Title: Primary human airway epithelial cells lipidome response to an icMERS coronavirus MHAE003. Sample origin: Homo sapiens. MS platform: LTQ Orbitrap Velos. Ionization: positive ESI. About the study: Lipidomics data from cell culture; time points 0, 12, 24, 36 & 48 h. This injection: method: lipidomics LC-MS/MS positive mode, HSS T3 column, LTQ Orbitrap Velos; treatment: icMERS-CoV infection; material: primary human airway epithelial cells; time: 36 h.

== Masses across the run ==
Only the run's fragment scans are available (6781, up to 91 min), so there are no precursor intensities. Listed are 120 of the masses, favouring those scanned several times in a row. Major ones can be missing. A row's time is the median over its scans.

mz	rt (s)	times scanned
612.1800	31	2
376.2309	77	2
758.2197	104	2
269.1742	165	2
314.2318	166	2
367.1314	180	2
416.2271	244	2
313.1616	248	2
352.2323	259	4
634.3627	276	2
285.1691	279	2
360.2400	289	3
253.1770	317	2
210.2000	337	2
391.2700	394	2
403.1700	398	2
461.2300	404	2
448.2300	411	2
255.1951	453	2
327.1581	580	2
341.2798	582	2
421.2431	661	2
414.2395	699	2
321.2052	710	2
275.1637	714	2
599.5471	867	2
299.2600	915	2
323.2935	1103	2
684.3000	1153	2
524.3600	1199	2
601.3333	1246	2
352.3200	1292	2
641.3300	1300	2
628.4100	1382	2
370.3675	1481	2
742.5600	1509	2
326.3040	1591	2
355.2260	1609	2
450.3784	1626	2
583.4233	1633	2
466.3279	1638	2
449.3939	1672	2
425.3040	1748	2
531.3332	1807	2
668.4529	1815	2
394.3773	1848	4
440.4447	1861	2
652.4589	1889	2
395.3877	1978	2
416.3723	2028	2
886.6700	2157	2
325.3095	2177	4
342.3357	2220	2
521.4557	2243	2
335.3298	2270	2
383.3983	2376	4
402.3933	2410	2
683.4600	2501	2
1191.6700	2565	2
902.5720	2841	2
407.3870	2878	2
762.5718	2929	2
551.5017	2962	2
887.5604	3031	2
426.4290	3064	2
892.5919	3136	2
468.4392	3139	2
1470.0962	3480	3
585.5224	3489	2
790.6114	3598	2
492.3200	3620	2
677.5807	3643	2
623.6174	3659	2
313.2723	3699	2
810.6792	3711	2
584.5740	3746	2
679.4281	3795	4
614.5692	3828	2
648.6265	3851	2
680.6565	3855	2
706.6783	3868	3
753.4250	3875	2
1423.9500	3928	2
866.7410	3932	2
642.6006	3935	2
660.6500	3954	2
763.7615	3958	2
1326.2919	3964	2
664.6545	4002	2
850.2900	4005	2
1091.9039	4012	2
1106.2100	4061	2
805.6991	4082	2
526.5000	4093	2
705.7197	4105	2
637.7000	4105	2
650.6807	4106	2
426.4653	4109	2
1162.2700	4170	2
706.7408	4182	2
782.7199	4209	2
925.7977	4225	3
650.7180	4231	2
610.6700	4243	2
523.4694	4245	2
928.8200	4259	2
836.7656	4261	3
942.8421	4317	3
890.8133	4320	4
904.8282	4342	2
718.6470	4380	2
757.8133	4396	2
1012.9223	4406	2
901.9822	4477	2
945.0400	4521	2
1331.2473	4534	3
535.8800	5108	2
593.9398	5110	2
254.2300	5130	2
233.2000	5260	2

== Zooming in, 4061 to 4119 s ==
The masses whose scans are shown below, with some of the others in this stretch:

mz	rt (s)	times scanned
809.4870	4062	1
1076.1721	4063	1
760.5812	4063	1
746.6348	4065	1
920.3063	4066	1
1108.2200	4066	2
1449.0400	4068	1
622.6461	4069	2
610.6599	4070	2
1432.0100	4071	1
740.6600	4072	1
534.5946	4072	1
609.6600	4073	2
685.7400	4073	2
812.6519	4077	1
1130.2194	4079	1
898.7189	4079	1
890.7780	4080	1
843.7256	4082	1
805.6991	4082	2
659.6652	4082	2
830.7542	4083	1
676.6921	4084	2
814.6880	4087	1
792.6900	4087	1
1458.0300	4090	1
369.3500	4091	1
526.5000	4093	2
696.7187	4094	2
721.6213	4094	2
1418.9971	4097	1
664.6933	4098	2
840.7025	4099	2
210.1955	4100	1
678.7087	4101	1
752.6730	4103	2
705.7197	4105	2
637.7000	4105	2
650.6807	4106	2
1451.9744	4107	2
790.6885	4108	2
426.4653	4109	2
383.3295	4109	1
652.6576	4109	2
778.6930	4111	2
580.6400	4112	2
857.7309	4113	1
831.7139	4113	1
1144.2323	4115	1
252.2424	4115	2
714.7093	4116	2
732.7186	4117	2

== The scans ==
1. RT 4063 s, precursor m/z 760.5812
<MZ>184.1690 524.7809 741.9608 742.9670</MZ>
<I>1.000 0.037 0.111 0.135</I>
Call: Probably PC 34:1, C42H82NO8P, as [M+H]+. A better scan would help confirm this. (p = 0.76).
Peak assignments:
- 184.1690: C11H22NO+

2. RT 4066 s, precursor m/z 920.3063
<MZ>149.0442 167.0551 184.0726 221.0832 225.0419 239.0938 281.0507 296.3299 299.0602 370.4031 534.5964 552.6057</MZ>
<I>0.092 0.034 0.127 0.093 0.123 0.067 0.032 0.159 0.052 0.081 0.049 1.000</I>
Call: Best ion formula, uncertain: C39H54NO24+. A better scan would help confirm this. Much of the strong signal is not assigned to this ion.

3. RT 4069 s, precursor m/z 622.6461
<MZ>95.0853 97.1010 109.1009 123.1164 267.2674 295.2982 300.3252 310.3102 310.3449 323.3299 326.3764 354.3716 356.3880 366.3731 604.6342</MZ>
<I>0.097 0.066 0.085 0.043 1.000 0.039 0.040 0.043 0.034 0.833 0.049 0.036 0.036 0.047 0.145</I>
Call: Best ion formula, uncertain: C41H84NO2+. (p = 0.86).
Peak assignments:
- 604.6342: C41H82NO+ loss of H2O
- 366.3731: C24H48NO+
- 326.3764: C22H48N+
- 323.3299: C22H43O+
- 310.3102: C20H40NO+
- 300.3252: C19H42NO+
- 267.2674: C18H35O+
- 123.1164: C9H15+
- 109.1009: C8H13+
- 97.1010: C7H13+
- 95.0853: C7H11+

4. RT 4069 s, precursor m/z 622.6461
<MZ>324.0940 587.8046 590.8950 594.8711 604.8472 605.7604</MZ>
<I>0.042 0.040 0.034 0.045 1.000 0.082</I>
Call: Best ion formula, uncertain: C41H84NO2+. A better scan would help confirm this. Much of the strong signal is not assigned to this ion.

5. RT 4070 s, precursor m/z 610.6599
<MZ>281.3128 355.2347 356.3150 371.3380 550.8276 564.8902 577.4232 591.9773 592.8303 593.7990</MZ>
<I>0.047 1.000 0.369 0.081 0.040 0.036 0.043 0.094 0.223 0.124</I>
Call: Reads as siloxane background ion. A better scan would help confirm this. (p = 0.93)

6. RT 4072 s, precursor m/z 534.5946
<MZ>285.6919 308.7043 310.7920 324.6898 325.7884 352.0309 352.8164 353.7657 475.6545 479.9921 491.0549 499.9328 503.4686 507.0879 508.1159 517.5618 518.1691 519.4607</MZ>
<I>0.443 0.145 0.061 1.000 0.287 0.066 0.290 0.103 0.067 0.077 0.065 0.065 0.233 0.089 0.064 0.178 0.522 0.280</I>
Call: Best ion formula, uncertain: C37H76N+. A better scan would help confirm this. Much of the strong signal is not assigned to this ion.

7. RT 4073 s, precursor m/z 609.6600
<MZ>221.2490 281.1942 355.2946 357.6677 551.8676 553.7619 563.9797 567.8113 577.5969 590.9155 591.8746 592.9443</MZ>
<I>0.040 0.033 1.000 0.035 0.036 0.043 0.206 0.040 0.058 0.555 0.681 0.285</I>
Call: Reads as inorganic or metal-containing ion. A better scan would help confirm this. (p = 0.77)

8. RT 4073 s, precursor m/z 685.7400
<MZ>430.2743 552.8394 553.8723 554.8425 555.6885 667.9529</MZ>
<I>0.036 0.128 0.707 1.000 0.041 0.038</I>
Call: Reads as inorganic or metal-containing ion. A better scan would help confirm this. (p = 0.78)

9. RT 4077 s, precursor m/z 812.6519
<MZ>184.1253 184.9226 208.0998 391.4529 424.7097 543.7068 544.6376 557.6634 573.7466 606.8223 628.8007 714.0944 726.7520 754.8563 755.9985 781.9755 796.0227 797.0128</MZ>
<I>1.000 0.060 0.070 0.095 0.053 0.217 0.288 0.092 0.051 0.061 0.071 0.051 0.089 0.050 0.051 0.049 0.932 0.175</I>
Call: Best ion formula, uncertain: C47H91NO7P+. A better scan would help confirm this.

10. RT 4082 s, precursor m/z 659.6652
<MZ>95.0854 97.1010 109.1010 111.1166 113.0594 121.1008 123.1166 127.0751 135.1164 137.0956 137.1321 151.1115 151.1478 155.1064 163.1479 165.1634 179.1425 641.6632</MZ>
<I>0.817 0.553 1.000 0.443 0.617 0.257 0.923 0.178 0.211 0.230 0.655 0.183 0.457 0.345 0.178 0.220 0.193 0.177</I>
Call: Tentative formulas, best first: C45H87O2+, score 0.61. Assuming C45H87O2+: fragments: 179.1425 C12H19O+, 165.1634 C12H21+, 163.1479 C12H19+, 155.1064 C9H15O2+, 151.1478 C11H19+, 151.1115 C10H15O+, 137.1321 C10H17+, 137.0956 C9H13O+, 135.1164 C10H15+, 127.0751 C7H11O2+, 123.1166 C9H15+, 121.1008 C9H13+, 113.0594 C6H9O2+, 111.1166 C8H15+, 109.1010 C8H13+, 97.1010 C7H13+, 95.0854 C7H11+. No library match.

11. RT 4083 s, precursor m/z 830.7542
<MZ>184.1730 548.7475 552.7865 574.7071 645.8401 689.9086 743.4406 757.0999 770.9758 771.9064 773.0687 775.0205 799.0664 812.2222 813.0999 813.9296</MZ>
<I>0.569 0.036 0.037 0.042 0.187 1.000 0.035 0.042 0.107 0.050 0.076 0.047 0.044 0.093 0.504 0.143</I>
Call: Best ion formula, uncertain: C53H100NO5+. A better scan would help confirm this. Much of the strong signal is not assigned to this ion.

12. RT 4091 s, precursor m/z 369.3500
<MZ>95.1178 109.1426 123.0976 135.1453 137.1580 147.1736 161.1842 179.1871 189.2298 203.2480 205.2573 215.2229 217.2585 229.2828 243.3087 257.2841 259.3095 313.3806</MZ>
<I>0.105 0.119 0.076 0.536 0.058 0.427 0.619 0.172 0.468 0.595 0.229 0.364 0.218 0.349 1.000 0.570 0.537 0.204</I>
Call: The ion is C27H45+. A better scan would help confirm this. Much of the strong signal is not assigned to this ion.

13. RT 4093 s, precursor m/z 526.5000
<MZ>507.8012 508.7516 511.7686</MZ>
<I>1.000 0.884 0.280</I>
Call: Reads as inorganic or metal-containing ion. (p = 0.80)

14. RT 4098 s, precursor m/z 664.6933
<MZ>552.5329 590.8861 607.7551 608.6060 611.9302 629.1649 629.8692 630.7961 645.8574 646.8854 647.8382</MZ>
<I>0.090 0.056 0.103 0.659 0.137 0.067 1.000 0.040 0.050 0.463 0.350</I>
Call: Best ion formula, uncertain: C44H90NO2+. A better scan would help confirm this. Much of the strong signal is not assigned to this ion.

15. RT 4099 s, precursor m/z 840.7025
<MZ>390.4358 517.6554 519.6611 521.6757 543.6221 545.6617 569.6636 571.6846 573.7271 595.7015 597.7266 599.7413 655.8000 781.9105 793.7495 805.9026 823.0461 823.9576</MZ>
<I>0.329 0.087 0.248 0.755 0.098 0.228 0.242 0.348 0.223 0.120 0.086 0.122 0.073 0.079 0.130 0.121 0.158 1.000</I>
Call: Best ion formula, uncertain: C53H94NO6+. A better scan would help confirm this.

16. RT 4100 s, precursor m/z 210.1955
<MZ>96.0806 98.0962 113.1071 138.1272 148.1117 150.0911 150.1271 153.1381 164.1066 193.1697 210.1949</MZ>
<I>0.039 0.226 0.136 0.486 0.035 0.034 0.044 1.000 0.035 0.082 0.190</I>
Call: Likely formula C12H23N3 ([M+H]+, ion C12H24N3+). (p = 0.85).
Peak assignments:
- 210.1949: C12H24N3+ precursor
- 193.1697: C12H21N2+ loss of NH3
- 153.1381: C9H17N2+ loss of C3H7N
- 150.1271: C10H16N+ loss of C2H8N2
- 138.1272: C9H16N+ loss of C3H8N2
- 113.1071: C6H13N2+ loss of C6H11N
- 98.0962: C6H12N+

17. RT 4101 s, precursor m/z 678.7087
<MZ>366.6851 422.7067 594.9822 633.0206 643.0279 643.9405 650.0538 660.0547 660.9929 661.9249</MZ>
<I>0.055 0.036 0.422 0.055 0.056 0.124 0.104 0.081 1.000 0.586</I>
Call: Reads as inorganic or metal-containing ion. A better scan would help confirm this. (p = 0.75)

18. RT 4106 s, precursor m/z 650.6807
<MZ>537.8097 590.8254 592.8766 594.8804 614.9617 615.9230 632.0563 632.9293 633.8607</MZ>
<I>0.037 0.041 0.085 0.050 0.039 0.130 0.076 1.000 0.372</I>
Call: Best ion formula, uncertain: C43H88NO2+. A better scan would help confirm this.

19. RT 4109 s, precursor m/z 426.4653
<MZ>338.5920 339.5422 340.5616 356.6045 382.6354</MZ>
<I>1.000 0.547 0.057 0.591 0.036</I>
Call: The ion is C28H60NO+. A better scan would help confirm this. Much of the strong signal is not assigned to this ion.

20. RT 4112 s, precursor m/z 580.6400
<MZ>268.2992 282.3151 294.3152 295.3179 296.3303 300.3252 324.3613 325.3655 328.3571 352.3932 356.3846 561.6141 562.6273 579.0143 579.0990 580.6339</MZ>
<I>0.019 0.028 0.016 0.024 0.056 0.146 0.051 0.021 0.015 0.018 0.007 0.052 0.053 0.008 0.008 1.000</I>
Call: Likely formula C39H81NO ([M+H]+, ion C39H82NO+). (p = 0.73).
Peak assignments:
- 580.6339: C39H82NO+ precursor
- 562.6273: C39H80N+ loss of H2O
- 352.3932: C24H50N+
- 328.3571: C21H46NO+
- 324.3613: C22H46N+
- 300.3252: C19H42NO+
- 296.3303: C20H42N+
- 294.3152: C20H40N+
- 282.3151: C19H40N+
- 268.2992: C18H38N+

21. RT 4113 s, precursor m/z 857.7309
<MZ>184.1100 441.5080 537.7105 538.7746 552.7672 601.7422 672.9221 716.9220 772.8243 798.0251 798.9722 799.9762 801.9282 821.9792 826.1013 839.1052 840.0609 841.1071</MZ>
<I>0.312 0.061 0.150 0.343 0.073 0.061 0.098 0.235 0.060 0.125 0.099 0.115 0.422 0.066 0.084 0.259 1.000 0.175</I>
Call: Best ion formula, uncertain: C53H97N2O6+. Another ion of the same compound would help confirm this.

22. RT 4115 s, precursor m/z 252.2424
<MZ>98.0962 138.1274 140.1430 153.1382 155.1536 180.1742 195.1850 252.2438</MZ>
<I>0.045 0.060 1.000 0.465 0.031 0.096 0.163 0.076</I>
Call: Likely formula C15H29N3 ([M+H]+, ion C15H30N3+). (p = 0.98).
Peak assignments:
- 252.2438: C15H30N3+ precursor
- 195.1850: C12H23N2+ loss of C3H7N
- 180.1742: C12H22N+ loss of C3H8N2
- 153.1382: C9H17N2+ loss of C6H13N
- 140.1430: C9H18N+
- 138.1274: C9H16N+
- 98.0962: C6H12N+

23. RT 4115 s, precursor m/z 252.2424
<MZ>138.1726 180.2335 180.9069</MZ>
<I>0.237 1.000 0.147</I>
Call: The ion is C15H30N3+. A better scan would help confirm this. Much of the strong signal is not assigned to this ion.

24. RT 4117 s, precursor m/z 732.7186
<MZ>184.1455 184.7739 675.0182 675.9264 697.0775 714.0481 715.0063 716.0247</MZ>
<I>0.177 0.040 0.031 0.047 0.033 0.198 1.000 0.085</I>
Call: Best ion formula, uncertain: C48H94NO3+. Another ion of the same compound would help confirm this.

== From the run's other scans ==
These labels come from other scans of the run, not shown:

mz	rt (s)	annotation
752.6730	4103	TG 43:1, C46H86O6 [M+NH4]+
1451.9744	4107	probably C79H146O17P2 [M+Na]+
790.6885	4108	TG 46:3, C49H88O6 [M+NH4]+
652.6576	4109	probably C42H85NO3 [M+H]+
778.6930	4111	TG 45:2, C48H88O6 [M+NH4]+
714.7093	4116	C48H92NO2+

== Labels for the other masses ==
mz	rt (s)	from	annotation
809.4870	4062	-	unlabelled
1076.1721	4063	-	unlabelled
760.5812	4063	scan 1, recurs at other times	likely PC 34:1, C42H82NO8P [M+H]+ (perhaps background, or a peak's tail)
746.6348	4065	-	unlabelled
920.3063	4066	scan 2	tentatively C39H54NO24+ (the spectrum may be mixed)
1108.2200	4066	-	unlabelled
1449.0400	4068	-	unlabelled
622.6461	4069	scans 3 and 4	tentatively C41H84NO2+
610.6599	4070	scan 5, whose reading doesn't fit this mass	unlabelled
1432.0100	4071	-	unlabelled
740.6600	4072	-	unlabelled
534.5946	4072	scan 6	tentatively C37H76N+ (the spectrum may be mixed)
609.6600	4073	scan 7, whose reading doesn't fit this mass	unlabelled
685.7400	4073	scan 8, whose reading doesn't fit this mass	unlabelled
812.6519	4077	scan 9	tentatively C47H91NO7P+
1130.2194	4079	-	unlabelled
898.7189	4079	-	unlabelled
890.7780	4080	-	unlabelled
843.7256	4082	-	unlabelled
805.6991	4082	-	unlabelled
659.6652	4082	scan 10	unlabelled
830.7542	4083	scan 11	tentatively C53H100NO5+ (the spectrum may be mixed)
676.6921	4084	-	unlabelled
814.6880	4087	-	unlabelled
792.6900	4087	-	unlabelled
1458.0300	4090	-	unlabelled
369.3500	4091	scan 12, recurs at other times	probably C27H45+ (the spectrum may be mixed) (perhaps background, or a peak's tail)
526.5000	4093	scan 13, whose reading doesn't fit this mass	unlabelled
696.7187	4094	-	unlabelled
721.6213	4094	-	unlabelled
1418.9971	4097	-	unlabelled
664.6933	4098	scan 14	tentatively C44H90NO2+ (the spectrum may be mixed)
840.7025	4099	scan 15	tentatively C53H94NO6+
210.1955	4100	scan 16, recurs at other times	probably C12H23N3 [M+H]+ (perhaps background, or a peak's tail)
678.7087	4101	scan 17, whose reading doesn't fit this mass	unlabelled
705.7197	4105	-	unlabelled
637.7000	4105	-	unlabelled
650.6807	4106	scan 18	tentatively C43H88NO2+
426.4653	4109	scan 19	probably C28H60NO+ (the spectrum may be mixed)
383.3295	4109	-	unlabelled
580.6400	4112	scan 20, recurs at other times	probably C39H81NO [M+H]+ (perhaps background, or a peak's tail)
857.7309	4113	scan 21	tentatively C53H97N2O6+
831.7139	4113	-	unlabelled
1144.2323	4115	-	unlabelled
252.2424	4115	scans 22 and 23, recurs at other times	probably C15H29N3 [M+H]+ (perhaps background, or a peak's tail)
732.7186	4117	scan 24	tentatively C48H94NO3+